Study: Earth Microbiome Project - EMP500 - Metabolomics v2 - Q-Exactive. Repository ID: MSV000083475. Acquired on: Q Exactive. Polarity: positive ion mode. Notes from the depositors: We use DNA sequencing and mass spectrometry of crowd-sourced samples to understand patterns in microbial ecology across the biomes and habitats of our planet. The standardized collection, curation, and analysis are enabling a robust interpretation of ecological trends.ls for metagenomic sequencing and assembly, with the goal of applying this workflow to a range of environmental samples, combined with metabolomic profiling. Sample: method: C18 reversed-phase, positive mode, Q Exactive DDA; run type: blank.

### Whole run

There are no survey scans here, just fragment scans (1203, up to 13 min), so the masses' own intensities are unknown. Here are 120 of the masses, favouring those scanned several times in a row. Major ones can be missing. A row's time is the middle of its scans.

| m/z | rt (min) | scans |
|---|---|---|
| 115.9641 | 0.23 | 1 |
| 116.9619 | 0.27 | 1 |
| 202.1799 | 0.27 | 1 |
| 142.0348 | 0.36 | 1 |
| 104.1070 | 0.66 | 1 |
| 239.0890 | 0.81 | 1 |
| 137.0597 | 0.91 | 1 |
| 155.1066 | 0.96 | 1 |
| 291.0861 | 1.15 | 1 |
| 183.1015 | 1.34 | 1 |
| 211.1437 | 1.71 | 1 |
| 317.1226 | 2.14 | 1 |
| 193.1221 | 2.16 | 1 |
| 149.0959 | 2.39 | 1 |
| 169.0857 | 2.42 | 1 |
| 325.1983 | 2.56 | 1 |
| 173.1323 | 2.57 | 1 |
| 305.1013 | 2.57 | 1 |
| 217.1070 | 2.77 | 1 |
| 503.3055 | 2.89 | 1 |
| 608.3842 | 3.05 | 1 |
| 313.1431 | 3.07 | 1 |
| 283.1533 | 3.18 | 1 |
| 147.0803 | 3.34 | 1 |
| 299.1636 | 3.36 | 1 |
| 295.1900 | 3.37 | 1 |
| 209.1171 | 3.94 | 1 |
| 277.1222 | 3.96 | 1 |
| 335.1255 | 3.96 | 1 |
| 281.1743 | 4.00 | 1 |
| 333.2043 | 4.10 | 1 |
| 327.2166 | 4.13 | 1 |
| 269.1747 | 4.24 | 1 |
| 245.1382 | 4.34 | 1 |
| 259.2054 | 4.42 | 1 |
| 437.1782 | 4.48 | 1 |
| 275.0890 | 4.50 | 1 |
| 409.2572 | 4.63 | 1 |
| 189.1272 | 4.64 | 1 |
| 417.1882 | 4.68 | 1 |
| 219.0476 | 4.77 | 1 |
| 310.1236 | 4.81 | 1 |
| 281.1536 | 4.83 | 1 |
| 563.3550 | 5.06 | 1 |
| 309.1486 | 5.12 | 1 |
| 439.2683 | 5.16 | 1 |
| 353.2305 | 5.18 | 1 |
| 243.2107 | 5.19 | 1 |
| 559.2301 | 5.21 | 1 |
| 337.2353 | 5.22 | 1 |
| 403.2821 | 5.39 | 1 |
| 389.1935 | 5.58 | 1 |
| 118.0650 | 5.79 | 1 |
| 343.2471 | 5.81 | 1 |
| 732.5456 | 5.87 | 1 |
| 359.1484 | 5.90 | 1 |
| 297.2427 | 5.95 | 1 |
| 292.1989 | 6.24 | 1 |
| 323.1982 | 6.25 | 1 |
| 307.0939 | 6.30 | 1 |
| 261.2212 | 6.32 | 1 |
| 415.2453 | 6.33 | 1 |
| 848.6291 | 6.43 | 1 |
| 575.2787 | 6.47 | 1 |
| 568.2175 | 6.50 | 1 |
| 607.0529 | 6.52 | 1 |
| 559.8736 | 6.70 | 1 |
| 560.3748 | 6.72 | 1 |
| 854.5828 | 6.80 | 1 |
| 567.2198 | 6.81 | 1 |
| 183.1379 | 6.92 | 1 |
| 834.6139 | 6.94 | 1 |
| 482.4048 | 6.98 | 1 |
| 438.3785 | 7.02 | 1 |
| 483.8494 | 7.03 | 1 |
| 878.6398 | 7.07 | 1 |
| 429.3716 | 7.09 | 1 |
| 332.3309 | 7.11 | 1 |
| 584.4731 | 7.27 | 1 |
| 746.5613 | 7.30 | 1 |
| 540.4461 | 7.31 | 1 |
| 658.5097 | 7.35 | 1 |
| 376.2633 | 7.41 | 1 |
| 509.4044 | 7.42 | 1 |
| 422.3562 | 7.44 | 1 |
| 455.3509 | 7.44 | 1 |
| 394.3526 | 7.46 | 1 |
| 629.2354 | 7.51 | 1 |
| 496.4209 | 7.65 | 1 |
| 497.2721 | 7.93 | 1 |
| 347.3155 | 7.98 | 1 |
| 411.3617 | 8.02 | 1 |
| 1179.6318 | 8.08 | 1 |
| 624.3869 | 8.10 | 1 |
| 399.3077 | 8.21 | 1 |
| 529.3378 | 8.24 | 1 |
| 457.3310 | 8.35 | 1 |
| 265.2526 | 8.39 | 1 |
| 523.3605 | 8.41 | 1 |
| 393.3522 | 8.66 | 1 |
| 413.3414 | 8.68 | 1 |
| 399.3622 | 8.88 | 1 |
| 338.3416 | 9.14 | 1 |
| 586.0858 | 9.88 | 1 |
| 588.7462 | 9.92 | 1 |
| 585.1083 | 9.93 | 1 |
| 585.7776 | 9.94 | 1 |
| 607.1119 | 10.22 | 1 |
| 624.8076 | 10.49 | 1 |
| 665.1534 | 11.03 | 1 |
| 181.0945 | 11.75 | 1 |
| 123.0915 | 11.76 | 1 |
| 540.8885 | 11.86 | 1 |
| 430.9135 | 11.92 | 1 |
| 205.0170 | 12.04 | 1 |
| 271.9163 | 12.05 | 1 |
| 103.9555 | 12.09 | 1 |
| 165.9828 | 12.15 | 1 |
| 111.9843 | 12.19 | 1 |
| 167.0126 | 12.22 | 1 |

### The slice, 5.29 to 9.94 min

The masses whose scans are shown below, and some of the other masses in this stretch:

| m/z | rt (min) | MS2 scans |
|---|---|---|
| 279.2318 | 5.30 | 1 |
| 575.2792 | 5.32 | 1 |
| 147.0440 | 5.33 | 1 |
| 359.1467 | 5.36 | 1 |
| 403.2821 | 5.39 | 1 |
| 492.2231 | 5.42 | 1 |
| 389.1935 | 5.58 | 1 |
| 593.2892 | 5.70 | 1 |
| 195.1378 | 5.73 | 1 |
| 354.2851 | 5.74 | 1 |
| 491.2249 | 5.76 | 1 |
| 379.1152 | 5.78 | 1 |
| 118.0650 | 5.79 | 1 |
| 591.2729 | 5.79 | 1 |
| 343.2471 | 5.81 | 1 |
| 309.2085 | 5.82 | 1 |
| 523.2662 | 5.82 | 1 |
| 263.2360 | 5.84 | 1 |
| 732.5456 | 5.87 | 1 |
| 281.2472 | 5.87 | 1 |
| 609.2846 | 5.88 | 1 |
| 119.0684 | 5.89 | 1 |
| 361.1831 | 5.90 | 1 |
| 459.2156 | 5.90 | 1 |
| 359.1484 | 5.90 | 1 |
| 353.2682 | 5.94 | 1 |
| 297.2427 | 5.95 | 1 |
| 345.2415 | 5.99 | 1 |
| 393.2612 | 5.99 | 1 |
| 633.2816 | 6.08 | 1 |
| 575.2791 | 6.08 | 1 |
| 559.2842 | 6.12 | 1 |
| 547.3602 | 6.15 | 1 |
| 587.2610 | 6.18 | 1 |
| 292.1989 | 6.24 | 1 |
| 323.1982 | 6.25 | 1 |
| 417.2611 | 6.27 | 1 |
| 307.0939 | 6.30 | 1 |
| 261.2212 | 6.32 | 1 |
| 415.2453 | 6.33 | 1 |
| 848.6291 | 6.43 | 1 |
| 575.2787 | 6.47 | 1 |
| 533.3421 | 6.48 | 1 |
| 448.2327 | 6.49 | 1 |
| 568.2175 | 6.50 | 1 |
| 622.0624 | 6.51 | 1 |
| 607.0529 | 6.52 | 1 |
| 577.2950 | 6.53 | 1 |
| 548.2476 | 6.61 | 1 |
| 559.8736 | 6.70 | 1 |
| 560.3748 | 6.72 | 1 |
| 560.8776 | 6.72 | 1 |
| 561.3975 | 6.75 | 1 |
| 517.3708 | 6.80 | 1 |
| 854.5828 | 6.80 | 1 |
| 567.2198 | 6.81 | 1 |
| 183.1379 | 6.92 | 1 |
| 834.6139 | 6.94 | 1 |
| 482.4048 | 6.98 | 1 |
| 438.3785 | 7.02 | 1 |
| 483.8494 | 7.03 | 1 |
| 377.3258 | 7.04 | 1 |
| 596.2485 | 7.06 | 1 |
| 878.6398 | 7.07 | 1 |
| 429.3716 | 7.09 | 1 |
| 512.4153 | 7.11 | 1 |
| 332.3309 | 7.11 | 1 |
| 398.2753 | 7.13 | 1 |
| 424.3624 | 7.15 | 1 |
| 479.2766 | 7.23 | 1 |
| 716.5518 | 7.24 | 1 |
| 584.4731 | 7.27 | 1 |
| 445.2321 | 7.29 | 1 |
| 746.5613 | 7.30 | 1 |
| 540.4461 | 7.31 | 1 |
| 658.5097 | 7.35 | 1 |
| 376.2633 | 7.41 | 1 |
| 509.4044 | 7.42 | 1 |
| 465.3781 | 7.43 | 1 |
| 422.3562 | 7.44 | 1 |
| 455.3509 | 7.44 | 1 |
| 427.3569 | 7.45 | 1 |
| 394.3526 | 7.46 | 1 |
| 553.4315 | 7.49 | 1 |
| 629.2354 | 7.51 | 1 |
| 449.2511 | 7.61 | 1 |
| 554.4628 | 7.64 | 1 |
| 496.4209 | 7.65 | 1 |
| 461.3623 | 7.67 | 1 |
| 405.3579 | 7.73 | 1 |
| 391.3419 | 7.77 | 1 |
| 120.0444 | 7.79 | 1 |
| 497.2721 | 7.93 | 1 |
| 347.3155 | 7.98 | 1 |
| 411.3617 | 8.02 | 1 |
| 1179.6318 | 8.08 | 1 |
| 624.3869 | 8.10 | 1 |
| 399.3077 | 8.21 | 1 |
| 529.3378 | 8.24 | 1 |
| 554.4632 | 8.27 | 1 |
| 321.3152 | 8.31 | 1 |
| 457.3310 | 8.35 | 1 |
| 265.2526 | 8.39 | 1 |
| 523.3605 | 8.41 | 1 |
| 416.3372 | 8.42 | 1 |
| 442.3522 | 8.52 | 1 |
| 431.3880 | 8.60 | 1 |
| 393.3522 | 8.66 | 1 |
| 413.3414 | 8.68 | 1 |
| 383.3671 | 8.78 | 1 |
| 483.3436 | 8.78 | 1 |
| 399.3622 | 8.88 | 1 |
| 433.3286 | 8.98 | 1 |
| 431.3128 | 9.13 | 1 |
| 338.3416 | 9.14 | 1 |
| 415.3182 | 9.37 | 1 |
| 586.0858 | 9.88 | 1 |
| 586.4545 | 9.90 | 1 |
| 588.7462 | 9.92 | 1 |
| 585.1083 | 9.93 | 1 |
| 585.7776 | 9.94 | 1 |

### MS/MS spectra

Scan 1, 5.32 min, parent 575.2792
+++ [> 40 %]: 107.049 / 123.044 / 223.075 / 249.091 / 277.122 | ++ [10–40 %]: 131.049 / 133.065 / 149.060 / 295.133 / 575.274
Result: Candidate ion formulas, none certain: C38H39O5+ 0.85; C26H43N2O12+ 0.10. Top candidate: [M+H]+ of C38H38O5. If C38H39O5+: assigned product ions: 295.133 C19H19O3+, 277.122 C19H17O2+, 249.091 C17H13O2+, 223.075 C15H11O2+, 149.060 C9H9O2+, 133.065 C9H9O+, 131.049 C9H7O+, 123.044 C7H7O2+, 107.049 C7H7O+.

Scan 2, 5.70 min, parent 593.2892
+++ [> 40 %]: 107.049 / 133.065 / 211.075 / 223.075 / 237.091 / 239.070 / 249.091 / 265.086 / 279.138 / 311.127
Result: Tentative composition C38H41O6+.
Fragment ions: 107.049 C7H7O+; 133.065 C9H9O+; 211.075 C14H11O2+; 223.075 C15H11O2+; 237.091 C16H13O2+; 239.070 C15H11O3+; 249.091 C17H13O2+; 265.086 C17H13O3+; 279.138 C19H19O2+; 311.127 C19H19O4+

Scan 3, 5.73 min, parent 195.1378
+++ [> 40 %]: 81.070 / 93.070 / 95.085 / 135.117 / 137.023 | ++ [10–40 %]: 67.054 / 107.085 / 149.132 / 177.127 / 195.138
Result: The ion is C12H19O2+.
Fragment ions: 67.054 C5H7+; 81.070 C6H9+; 93.070 C7H9+; 95.085 C7H11+; 107.085 C8H11+ (C4H8O2 lost); 135.117 C10H15+ (C2H4O2 lost); 149.132 C11H17+ (CH2O2 lost); 177.127 C12H17O+ (H2O lost); 195.138 C12H19O2+ precursor

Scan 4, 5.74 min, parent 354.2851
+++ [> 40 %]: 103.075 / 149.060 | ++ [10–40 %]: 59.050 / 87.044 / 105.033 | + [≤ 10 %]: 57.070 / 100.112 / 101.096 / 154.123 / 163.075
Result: Tentative composition C17H40NO6+.
Chance of each structure for C17H36O6 [M+NH4]+: CCCCOCCOCCOCOCCOCCOCCCC, p=34%; not listed, p=66%
Fragment ions: 57.070 C4H9+; 59.050 C3H7O+; 87.044 C4H7O2+; 101.096 C6H13O+; 103.075 C5H11O2+; 105.033 C7H5O+; 154.123 C9H16NO+

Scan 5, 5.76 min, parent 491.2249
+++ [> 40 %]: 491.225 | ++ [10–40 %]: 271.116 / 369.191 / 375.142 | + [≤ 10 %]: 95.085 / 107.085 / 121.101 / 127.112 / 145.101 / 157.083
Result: Tentative composition C24H36NaO9+.
Fragment ions: 95.085 C7H11+; 107.085 C8H11+; 121.101 C9H13+; 127.112 C8H15O+; 145.101 C11H13+; 157.083 C6H14NaO3+; 271.116 C11H20NaO6+; 369.191 C19H29O7+; 375.142 C18H24NaO7+; 491.225 C24H36NaO9+ precursor

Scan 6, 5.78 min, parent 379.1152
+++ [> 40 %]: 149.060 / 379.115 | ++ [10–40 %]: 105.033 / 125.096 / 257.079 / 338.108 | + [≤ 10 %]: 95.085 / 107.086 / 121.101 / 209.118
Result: Candidate ion formulas, none certain: C15H24O9P+ 0.82. Top candidate: [M+H]+ of C15H23O9P. If C15H24O9P+: fragment formulas: 257.079 C8H18O7P+, 209.118 C12H17O3+, 149.060 C9H9O2+, 125.096 C8H13O+, 121.101 C9H13+, 107.086 C8H11+, 105.033 C7H5O+, 95.085 C7H11+.

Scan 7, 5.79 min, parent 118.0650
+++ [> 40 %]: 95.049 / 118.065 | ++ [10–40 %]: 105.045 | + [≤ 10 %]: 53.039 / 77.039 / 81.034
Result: Tentative composition C8H8N+.

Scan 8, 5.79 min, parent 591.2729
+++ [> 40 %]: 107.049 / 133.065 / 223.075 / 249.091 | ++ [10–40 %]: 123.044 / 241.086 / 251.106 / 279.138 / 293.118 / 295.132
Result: Candidate ion formulas, none certain: C38H39O6+ 0.83. If C38H39O6+: assigned product ions: 295.132 C19H19O3+, 293.118 C19H17O3+, 279.138 C19H19O2+, 251.106 C17H15O2+, 249.091 C17H13O2+, 241.086 C15H13O3+, 223.075 C15H11O2+, 133.065 C9H9O+, 123.044 C7H7O2+, 107.049 C7H7O+.

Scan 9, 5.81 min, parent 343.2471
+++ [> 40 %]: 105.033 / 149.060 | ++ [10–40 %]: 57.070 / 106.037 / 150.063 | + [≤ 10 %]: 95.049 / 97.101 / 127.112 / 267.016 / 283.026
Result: Tentative composition C19H35O5+.
Fragment ions: 57.070 C4H9+; 95.049 C6H7O+; 97.101 C7H13+; 105.033 C7H5O+; 127.112 C8H15O+; 149.060 C9H9O2+

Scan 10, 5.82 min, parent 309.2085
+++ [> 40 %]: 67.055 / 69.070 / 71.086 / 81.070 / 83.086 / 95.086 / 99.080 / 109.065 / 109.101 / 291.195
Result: Tentative composition C18H29O4+.
Fragment ions: 67.055 C5H7+; 69.070 C5H9+; 71.086 C5H11+; 81.070 C6H9+; 83.086 C6H11+; 95.086 C7H11+; 99.080 C6H11O+; 109.065 C7H9O+; 109.101 C8H13+; 291.195 C18H27O3+ (H2O lost)

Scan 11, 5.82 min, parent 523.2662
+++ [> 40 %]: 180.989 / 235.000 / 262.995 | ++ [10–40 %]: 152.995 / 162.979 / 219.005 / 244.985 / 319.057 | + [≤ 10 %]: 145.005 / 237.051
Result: Tentative composition C24H44O10P+.
Chance of each structure for C24H43O10P [M+H]+: CCCCOC(=O)CC(C(=O)OCCCC)P(=O)(O)C(CC(=O)OCCCC)C(=O)OCCCC (in silico), p=22%; not listed, p=78%
Fragment ions: 145.005 C5H6O3P+; 152.995 C3H6O5P+; 162.979 C4H4O5P+; 180.989 C4H6O6P+; 219.005 C7H8O6P+; 235.000 C7H8O7P+; 237.051 C8H14O6P+; 244.985 C8H6O7P+; 262.995 C8H8O8P+

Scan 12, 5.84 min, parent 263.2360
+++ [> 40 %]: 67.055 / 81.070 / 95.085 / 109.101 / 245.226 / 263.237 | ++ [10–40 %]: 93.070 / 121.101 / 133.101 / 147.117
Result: The ion is C18H31O+. Likely class: Fatty Acyls.
Fragment ions: 67.055 C5H7+; 81.070 C6H9+; 93.070 C7H9+; 95.085 C7H11+; 109.101 C8H13+; 121.101 C9H13+; 133.101 C10H13+; 147.117 C11H15+; 245.226 C18H29+ (H2O lost); 263.237 C18H31O+ precursor

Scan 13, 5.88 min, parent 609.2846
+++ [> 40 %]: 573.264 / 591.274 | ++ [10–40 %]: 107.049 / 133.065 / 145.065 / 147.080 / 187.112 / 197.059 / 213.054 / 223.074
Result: Tentative composition C38H41O7+.
Fragment ions: 107.049 C7H7O+; 133.065 C9H9O+; 145.065 C10H9O+; 147.080 C10H11O+; 187.112 C13H15O+; 197.059 C13H9O2+; 213.054 C13H9O3+; 223.074 C15H11O2+; 573.264 C38H37O5+ (2 H2O lost); 591.274 C38H39O6+ (H2O lost)

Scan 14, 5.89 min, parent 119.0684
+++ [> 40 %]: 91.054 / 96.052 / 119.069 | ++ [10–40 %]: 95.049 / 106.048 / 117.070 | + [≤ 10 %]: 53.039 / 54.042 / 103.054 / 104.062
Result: Tentative composition C8H8N+. What was isolated is the M+1 isotope of that ion.

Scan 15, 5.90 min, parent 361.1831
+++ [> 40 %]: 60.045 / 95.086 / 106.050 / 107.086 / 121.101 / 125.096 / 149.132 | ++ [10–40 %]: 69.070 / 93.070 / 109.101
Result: Fragments with one fitting formula: 149.132 C11H17+, 125.096 C8H13O+, 121.101 C9H13+, 109.101 C8H13+, 107.086 C8H11+, 106.050 C3H8NO3+, 95.086 C7H11+, 93.070 C7H9+, 69.070 C5H9+, 60.045 C2H6NO+.

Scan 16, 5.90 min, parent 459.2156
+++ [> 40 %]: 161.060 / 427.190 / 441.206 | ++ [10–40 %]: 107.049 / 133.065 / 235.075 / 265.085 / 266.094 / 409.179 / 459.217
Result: Mass differences fit H2O to 441.206, CH4O to 427.190. Candidate ion formulas, none certain: C29H31O5+ 0.81; C21H35N2O7S+ 0.11. If C29H31O5+: fragment formulas: 441.206 C29H29O4+, 427.190 C28H27O4+, 409.179 C28H25O3+, 265.085 C17H13O3+, 235.075 C16H11O2+, 161.060 C10H9O2+, 133.065 C9H9O+, 107.049 C7H7O+.

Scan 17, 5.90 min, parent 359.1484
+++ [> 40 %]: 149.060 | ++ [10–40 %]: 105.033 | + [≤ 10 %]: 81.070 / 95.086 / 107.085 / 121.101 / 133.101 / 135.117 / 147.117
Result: [M+H]+ of C20H22O6; best candidate, uncertain: Triethylene glycol dibenzoate, O=C(OCCOCCOCCOC(=O)c1ccccc1)c1ccccc1. Likely class: Benzene and substituted derivatives.
Chance of each structure for C20H22O6 [M+H]+: Triethylene glycol dibenzoate, O=C(OCCOCCOCCOC(=O)c1ccccc1)c1ccccc1, p=59%; not listed, p=41%
Fragment ions: 105.033 C7H5O+; 149.060 C9H9O2+

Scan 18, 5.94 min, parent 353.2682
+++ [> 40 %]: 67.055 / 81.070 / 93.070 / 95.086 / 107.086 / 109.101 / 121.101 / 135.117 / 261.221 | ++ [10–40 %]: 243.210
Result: A weak lead: MG 18:3, C21H36O4, [M+H]+.
Fragment ions: 67.055 C5H7+; 81.070 C6H9+; 93.070 C7H9+; 95.086 C7H11+; 107.086 C8H11+; 109.101 C8H13+; 121.101 C9H13+; 135.117 C10H15+; 243.210 C18H27+; 261.221 C18H29O+ (C3H8O3 lost)

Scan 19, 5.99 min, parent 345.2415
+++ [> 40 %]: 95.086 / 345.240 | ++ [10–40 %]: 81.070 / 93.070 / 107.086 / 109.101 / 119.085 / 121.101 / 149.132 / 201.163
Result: Tentative composition C20H34NaO3+.
Fragment ions: 81.070 C6H9+; 93.070 C7H9+; 95.086 C7H11+; 107.086 C8H11+; 109.101 C8H13+; 119.085 C9H11+; 121.101 C9H13+; 149.132 C11H17+; 201.163 C15H21+; 345.240 C20H34NaO3+ precursor

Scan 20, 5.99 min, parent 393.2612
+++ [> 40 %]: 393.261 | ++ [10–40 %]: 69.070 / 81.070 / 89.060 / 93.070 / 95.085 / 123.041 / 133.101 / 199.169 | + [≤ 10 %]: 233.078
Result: Tentative composition C21H38NaO5+. Another ion of the same compound would help confirm this.
Fragment ions: 69.070 C5H9+; 81.070 C6H9+; 93.070 C7H9+; 95.085 C7H11+; 123.041 C5H8NaO2+; 133.101 C10H13+; 199.169 C12H23O2+; 393.261 C21H38NaO5+ precursor

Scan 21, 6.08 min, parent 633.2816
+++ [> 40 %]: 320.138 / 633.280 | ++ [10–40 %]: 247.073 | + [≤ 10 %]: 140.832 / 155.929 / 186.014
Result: Candidate ion formulas, none certain: C38H42NaO7+ 0.12.

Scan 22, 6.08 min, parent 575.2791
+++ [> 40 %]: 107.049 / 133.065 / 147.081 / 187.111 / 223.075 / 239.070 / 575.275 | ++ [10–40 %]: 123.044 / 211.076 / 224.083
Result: Candidate ion formulas, none certain: C38H39O5+ 0.83; C26H43N2O12+ 0.13. If C38H39O5+: fragments: 239.070 C15H11O3+, 223.075 C15H11O2+, 211.076 C14H11O2+, 187.111 C13H15O+, 147.081 C10H11O+, 133.065 C9H9O+, 123.044 C7H7O2+, 107.049 C7H7O+.

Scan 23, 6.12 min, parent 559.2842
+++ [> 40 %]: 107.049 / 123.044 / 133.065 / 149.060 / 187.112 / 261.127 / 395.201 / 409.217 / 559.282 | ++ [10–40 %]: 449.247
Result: Candidate ion formulas, none certain: C38H39O4+ 0.77. Top candidate: [M+H]+ of C38H38O4. If C38H39O4+: assigned product ions: 449.247 C32H33O2+, 409.217 C29H29O2+, 395.201 C28H27O2+, 261.127 C19H17O+, 187.112 C13H15O+, 149.060 C9H9O2+, 133.065 C9H9O+, 123.044 C7H7O2+, 107.049 C7H7O+.

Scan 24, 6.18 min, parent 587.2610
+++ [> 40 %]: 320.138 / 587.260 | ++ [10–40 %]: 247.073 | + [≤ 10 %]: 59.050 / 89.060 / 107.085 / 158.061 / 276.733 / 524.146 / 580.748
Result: Fragments with one fitting formula: 107.085 C8H11+, 89.060 C4H9O2+, 59.050 C3H7O+. Candidate ion formulas, none certain: C33H40NaO8+ 0.48.

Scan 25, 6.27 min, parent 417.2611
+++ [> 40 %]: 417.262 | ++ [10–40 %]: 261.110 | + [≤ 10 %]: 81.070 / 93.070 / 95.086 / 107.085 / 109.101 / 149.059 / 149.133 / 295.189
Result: Tentative composition C23H38NaO5+.
Fragment ions: 81.070 C6H9+; 93.070 C7H9+; 95.086 C7H11+; 107.085 C8H11+; 109.101 C8H13+; 149.059 C9H9O2+; 261.110 C13H18NaO4+; 295.189 C15H28NaO4+; 417.262 C23H38NaO5+ precursor

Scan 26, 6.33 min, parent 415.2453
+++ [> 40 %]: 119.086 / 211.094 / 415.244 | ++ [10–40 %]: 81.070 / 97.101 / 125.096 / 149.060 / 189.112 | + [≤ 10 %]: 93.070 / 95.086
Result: Likely formula C23H36O5 ([M+Na]+, ion C23H36NaO5+).
Fragment ions: 81.070 C6H9+; 93.070 C7H9+; 95.086 C7H11+; 97.101 C7H13+; 119.086 C9H11+; 125.096 C8H13O+; 149.060 C9H9O2+; 189.112 C9H17O4+; 211.094 C9H16NaO4+; 415.244 C23H36NaO5+ precursor

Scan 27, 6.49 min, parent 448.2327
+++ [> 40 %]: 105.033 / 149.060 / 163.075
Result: Tentative composition C24H34NO7+. Likely class: Benzene and substituted derivatives.
Fragment ions: 105.033 C7H5O+; 149.060 C9H9O2+; 163.075 C10H11O2+

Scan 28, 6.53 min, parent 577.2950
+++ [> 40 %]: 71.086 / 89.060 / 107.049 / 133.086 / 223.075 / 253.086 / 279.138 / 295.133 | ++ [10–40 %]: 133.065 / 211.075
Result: Fragments with one fitting formula: 133.086 C6H13O3+, 107.049 C7H7O+, 89.060 C4H9O2+, 71.086 C5H11+.

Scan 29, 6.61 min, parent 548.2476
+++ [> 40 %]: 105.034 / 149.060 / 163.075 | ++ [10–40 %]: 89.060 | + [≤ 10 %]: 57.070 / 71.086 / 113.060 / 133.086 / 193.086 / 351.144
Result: Likely formula C28H34O10 ([M+NH4]+, ion C28H38NO10+). Likely class: Benzene and substituted derivatives.
Fragment ions: 57.070 C4H9+; 71.086 C5H11+; 89.060 C4H9O2+; 105.034 C7H5O+; 113.060 C6H9O2+; 133.086 C6H13O3+; 149.060 C9H9O2+; 163.075 C10H11O2+; 193.086 C11H13O3+; 351.144 C18H23O7+

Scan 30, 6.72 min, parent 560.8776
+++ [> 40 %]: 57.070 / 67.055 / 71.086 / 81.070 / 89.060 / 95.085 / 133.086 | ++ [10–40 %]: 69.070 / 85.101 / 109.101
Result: Fragments with one fitting formula: 133.086 C6H13O3+, 109.101 C8H13+, 95.085 C7H11+, 89.060 C4H9O2+, 85.101 C6H13+, 81.070 C6H9+, 71.086 C5H11+, 69.070 C5H9+, 67.055 C5H7+, 57.070 C4H9+.

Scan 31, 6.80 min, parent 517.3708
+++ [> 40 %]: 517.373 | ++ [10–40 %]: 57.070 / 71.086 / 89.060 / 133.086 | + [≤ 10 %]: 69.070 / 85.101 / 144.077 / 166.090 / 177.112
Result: Likely formula C26H54O8 ([M+Na]+, ion C26H54NaO8+). Likely class: Organooxygen compounds. Another ion of the same compound would help confirm this.
Fragment ions: 57.070 C4H9+; 69.070 C5H9+; 71.086 C5H11+; 85.101 C6H13+; 89.060 C4H9O2+; 133.086 C6H13O3+; 177.112 C8H17O4+; 517.373 C26H54NaO8+ precursor

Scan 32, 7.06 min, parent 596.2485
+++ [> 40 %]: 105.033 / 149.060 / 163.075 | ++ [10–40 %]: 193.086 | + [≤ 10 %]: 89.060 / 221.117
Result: Likely formula C32H34O10 ([M+NH4]+, ion C32H38NO10+).
Fragment ions: 105.033 C7H5O+; 149.060 C9H9O2+; 163.075 C10H11O2+; 193.086 C11H13O3+

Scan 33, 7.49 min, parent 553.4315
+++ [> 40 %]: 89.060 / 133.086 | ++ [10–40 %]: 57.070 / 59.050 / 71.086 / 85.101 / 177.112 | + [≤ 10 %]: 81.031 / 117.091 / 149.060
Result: Tentative composition C29H61O9+. Likely class: Organooxygen compounds.
Fragment ions: 57.070 C4H9+; 59.050 C3H7O+; 71.086 C5H11+; 85.101 C6H13+; 89.060 C4H9O2+; 117.091 C6H13O2+; 133.086 C6H13O3+; 149.060 C9H9O2+; 177.112 C8H17O4+

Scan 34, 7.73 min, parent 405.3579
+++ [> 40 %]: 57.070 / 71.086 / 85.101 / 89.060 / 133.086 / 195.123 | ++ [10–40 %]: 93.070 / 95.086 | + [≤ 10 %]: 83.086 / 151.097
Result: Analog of 3,6,9,12-Tetraoxatetracosan-1-ol (CCCCCCCCCCCCOCCOCCOCCOCCO); mass difference +42.0470, +C3H6. (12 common, 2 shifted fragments) Formula C23H48O5, [M+H]+. Reads as C3H6 more (longer chain). Treat the relationship as a lead only.
Fragment ions: 57.070 C4H9+; 71.086 C5H11+; 83.086 C6H11+; 85.101 C6H13+; 151.097 C6H15O4+; 195.123 C8H19O5+

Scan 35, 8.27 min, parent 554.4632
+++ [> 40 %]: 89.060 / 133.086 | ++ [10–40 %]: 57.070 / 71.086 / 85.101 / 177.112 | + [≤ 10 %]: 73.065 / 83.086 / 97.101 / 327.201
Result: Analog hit: Polidocanol | CCCCCCCCCCCCOCCOCCOCCOCCOCCOCCOCCOCCOCCO | [M+NH4]+ | delta -46.0055 | -CH2O2. (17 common, 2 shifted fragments) So [M+NH4]+ of C29H60O8. The formula is firmer than the structure.
Fragment ions: 57.070 C4H9+; 71.086 C5H11+; 73.065 C4H9O+; 83.086 C6H11+; 85.101 C6H13+; 97.101 C7H13+; 327.201 C14H31O8+

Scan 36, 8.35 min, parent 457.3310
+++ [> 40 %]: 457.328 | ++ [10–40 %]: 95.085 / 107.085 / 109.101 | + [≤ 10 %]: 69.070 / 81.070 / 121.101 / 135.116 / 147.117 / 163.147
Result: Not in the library, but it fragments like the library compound (CC1(C(=O)O)CCC2(C)CCC3(C)C(=C2C1)CC(=O)C1C2(C)CCC(=O)C(C)(C)C2CCC13C) offset by -12.0000 = -C. 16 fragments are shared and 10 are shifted. That gives C29H44O4 ([M+H]+). The formula is firmer than the structure.
Fragment ions: 69.070 C5H9+; 81.070 C6H9+; 95.085 C7H11+; 107.085 C8H11+; 109.101 C8H13+; 121.101 C9H13+; 135.116 C10H15+; 147.117 C11H15+; 163.147 C12H19+; 457.328 C29H45O4+ precursor

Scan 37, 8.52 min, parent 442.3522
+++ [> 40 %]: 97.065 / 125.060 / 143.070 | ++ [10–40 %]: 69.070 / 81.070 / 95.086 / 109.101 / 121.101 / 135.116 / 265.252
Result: The ion is C25H48NO5+.
Fragment ions: 69.070 C5H9+; 81.070 C6H9+; 95.086 C7H11+; 97.065 C6H9O+; 109.101 C8H13+; 121.101 C9H13+; 125.060 C7H9O2+; 135.116 C10H15+; 143.070 C7H11O3+; 265.252 C18H33O+

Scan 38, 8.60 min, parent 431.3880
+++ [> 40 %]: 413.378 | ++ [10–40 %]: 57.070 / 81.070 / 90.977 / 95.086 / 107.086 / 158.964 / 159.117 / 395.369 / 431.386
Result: Likely formula C29H50O2 ([M+H]+, ion C29H51O2+). Likely class: Steroids and steroid derivatives.
Chance of each structure for C29H50O2 [M+H]+: Stigmast-4-ene-3,6-diol, CCC(CCC(C)C1CCC2C3CC(O)C4=CC(O)CCC4(C)C3CCC12C)C(C)C, p=19%; CCC(CCC(C)C1CCC2C3CC4OC45CC(O)CCC5(C)C3CCC12C)C(C)C, p=4%; 24-Ethylcholest-14-ene-3,16-diol, CCC(CCC(C)C1C(O)C=C2C3CCC4CC(O)CCC4(C)C3CCC21C)C(C)C, p=4%; not listed, p=73%
Fragment ions: 57.070 C4H9+; 81.070 C6H9+; 95.086 C7H11+; 107.086 C8H11+; 159.117 C12H15+; 413.378 C29H49O+ (H2O lost); 431.386 C29H51O2+ precursor

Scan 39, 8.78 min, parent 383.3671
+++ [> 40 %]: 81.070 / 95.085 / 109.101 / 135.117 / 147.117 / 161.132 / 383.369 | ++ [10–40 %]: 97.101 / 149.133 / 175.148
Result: The ion is C28H47+. Likely class: Steroids and steroid derivatives.
Fragment ions: 81.070 C6H9+; 95.085 C7H11+; 97.101 C7H13+; 109.101 C8H13+; 135.117 C10H15+; 147.117 C11H15+; 149.133 C11H17+; 161.132 C12H17+; 175.148 C13H19+; 383.369 C28H47+ precursor

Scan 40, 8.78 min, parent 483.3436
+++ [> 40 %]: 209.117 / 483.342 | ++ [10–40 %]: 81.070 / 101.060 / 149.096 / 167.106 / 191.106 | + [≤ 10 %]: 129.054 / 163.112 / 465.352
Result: The ion is C29H48NaO4+. Another ion of the same compound would help confirm this.
Fragment ions: 81.070 C6H9+; 101.060 C5H9O2+; 129.054 C6H9O3+; 149.096 C10H13O+; 163.112 C11H15O+; 167.106 C10H15O2+; 191.106 C12H15O2+; 209.117 C12H17O3+; 483.342 C29H48NaO4+ precursor

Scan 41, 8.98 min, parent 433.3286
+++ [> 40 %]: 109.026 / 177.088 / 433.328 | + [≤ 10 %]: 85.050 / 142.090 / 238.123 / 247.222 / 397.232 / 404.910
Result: The ion is C25H46NaO4+. Another ion of the same compound would help confirm this.
Fragment ions: 109.026 C4H6NaO2+; 177.088 C9H14NaO2+; 433.328 C25H46NaO4+ precursor

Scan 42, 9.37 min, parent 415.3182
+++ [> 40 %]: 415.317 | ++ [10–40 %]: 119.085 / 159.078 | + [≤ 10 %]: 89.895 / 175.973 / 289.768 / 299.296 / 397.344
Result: Tentative composition C25H44NaO3+. Another ion of the same compound would help confirm this.
Fragment ions: 119.085 C9H11+; 159.078 C9H12NaO+; 415.317 C25H44NaO3+ precursor

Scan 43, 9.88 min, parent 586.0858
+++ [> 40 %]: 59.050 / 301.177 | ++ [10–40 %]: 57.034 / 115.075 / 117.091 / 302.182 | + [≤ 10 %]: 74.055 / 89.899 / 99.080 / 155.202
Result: Fragments with one fitting formula: 117.091 C6H13O2+, 115.075 C6H11O2+, 99.080 C6H11O+, 59.050 C3H7O+, 57.034 C3H5O+.

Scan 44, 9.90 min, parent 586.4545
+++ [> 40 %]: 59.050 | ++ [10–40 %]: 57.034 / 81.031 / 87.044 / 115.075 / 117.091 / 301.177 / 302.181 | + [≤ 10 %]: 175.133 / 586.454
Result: Likely formula C29H60O10 ([M+NH4]+, ion C29H64NO10+). Likely class: Organooxygen compounds.
Chance of each structure for C29H60O10 [M+NH4]+: CCOC(C)COC(C)COC(C)COC(C)COC(C)COC(C)COC(C)COC(C)COC(C)CO, p=24%; CCOCC(C)OCC(C)OCC(C)OCC(C)OCC(C)OCC(C)OCC(C)OCC(C)OCC(C)O, p=7%; not listed, p=69%
Fragment ions: 57.034 C3H5O+; 59.050 C3H7O+; 87.044 C4H7O2+; 115.075 C6H11O2+; 117.091 C6H13O2+; 175.133 C9H19O3+; 586.454 C29H64NO10+ precursor

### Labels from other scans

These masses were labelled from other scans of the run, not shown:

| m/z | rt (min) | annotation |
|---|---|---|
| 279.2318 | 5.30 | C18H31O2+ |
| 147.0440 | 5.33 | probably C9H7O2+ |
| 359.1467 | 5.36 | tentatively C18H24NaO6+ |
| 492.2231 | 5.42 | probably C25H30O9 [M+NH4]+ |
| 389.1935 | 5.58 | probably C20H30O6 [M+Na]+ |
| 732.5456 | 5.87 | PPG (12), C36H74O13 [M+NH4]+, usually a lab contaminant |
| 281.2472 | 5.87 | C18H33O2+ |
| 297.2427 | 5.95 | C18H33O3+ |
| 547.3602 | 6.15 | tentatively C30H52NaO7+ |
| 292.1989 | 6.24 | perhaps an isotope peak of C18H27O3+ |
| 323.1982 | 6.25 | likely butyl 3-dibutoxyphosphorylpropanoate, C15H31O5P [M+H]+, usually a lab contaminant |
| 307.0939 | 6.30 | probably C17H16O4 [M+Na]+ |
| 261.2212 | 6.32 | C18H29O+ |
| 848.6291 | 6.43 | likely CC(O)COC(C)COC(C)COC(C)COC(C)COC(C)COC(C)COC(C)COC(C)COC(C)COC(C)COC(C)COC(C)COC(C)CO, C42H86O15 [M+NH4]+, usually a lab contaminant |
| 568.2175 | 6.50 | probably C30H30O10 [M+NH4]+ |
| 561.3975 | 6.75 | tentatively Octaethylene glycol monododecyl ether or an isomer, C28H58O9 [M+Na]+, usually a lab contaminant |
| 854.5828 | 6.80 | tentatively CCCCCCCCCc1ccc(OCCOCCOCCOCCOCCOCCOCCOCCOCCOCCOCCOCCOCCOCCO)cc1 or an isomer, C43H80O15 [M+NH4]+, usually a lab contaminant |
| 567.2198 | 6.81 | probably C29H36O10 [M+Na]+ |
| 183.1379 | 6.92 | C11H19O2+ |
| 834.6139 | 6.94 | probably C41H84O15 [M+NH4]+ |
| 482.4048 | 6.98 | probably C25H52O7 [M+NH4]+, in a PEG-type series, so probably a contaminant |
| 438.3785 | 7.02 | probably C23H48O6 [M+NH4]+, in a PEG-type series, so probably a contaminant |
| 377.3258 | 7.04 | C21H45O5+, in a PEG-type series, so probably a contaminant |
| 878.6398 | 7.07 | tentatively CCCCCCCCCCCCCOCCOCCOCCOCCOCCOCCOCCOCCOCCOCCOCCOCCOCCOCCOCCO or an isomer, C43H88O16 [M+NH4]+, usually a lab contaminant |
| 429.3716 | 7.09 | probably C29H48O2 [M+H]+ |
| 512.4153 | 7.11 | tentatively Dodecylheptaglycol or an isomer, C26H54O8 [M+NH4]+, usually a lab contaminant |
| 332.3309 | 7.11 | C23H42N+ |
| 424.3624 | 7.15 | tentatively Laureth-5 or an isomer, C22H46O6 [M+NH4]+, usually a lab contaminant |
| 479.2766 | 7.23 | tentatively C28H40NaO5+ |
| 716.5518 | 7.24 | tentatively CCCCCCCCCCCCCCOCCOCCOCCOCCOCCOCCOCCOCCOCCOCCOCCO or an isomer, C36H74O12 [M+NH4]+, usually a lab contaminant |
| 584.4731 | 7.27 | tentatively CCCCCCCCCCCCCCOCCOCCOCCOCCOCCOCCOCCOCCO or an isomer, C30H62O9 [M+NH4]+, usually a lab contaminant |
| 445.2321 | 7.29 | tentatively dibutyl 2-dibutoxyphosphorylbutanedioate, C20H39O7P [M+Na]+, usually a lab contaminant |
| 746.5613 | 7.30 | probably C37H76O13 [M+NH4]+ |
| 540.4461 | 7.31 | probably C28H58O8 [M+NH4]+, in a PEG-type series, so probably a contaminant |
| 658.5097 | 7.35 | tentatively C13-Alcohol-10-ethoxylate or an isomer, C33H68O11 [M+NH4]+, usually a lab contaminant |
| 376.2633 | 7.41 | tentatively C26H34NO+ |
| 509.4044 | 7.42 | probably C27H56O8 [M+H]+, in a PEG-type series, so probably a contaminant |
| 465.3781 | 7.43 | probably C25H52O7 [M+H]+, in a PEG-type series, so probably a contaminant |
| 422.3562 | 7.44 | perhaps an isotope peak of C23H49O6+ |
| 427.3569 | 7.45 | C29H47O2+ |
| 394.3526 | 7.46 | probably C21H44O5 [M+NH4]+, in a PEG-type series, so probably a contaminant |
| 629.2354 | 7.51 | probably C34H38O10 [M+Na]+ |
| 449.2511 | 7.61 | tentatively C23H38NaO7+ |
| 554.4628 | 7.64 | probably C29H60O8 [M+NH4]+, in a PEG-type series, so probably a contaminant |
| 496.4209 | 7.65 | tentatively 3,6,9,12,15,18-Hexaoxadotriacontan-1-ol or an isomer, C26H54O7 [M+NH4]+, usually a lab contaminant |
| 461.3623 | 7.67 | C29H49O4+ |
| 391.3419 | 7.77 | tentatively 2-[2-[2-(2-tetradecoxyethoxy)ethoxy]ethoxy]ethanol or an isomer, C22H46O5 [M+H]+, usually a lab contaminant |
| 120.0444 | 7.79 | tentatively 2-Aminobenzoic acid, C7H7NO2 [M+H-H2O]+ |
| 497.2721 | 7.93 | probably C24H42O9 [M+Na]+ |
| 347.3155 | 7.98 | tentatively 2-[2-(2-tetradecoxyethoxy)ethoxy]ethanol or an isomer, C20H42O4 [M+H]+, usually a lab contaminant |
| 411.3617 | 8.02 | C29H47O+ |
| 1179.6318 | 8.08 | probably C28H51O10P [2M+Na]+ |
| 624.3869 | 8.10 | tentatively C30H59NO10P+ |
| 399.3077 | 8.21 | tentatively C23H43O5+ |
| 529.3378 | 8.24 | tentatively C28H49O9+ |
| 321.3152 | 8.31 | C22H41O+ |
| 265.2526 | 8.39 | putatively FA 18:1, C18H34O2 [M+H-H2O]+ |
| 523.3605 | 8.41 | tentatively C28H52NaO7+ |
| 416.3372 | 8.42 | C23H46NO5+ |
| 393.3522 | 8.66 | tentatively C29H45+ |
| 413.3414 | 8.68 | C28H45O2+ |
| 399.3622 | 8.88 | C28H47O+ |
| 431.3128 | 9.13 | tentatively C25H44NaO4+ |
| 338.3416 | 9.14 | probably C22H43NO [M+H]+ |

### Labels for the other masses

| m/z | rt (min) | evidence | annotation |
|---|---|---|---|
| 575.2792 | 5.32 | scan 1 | not assigned |
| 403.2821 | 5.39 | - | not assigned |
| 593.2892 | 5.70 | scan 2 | tentatively C38H41O6+ |
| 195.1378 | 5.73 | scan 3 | C12H19O2+ |
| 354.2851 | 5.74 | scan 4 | tentatively C17H40NO6+ |
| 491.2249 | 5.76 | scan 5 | tentatively C24H36NaO9+ |
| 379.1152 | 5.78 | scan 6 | not assigned |
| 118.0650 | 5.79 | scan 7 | tentatively C8H8N+ |
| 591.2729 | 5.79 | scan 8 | not assigned |
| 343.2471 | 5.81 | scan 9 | tentatively C19H35O5+ |
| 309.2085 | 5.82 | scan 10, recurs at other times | tentatively C18H29O4+ (perhaps background, or a peak's tail) |
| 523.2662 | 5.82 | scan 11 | tentatively C24H44O10P+ |
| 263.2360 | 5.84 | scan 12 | C18H31O+ |
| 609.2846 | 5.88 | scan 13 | tentatively C38H41O7+ |
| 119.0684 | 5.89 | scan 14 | perhaps an isotope peak of C8H8N+ |
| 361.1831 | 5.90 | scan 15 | not assigned |
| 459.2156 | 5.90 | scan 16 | not assigned |
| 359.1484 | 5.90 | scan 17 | tentatively Triethylene glycol dibenzoate, C20H22O6 [M+H]+, usually a lab contaminant |
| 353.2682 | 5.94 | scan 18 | tentatively MG 18:3, C21H36O4 [M+H]+ |
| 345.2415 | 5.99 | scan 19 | tentatively C20H34NaO3+ |
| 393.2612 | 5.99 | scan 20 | tentatively C21H38NaO5+ |
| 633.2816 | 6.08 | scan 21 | not assigned |
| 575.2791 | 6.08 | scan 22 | not assigned |
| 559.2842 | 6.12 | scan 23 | not assigned |
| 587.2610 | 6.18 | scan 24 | not assigned |
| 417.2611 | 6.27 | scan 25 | tentatively C23H38NaO5+ |
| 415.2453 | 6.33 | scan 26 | probably C23H36O5 [M+Na]+ |
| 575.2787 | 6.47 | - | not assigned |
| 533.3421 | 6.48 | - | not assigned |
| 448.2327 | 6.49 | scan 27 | tentatively C24H34NO7+ |
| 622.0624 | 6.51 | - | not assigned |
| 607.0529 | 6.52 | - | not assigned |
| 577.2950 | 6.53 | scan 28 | not assigned |
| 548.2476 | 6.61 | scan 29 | probably C28H34O10 [M+NH4]+ |
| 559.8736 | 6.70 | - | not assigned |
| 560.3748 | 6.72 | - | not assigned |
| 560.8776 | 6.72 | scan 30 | not assigned |
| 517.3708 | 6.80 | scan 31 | probably C26H54O8 [M+Na]+ |
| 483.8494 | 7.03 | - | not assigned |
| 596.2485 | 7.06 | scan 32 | probably C32H34O10 [M+NH4]+ |
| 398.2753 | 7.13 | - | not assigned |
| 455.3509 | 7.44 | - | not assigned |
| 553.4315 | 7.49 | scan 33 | tentatively C29H61O9+, in a PEG-type series, so probably a contaminant |
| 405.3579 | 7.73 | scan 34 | probably C23H48O5 [M+H]+ |
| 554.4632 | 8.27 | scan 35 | probably C29H60O8 [M+NH4]+, in a PEG-type series, so probably a contaminant |
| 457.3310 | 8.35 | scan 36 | probably C29H44O4 [M+H]+ |
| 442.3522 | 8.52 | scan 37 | C25H48NO5+ |
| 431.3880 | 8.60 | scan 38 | probably C29H50O2 [M+H]+ |
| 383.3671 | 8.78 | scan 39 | C28H47+ |
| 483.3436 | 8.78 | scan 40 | probably C29H48NaO4+ |
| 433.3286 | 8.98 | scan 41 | probably C25H46NaO4+ |
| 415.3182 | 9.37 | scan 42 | tentatively C25H44NaO3+ |
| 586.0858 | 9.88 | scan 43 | not assigned |
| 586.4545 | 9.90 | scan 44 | probably C29H60O10 [M+NH4]+ |
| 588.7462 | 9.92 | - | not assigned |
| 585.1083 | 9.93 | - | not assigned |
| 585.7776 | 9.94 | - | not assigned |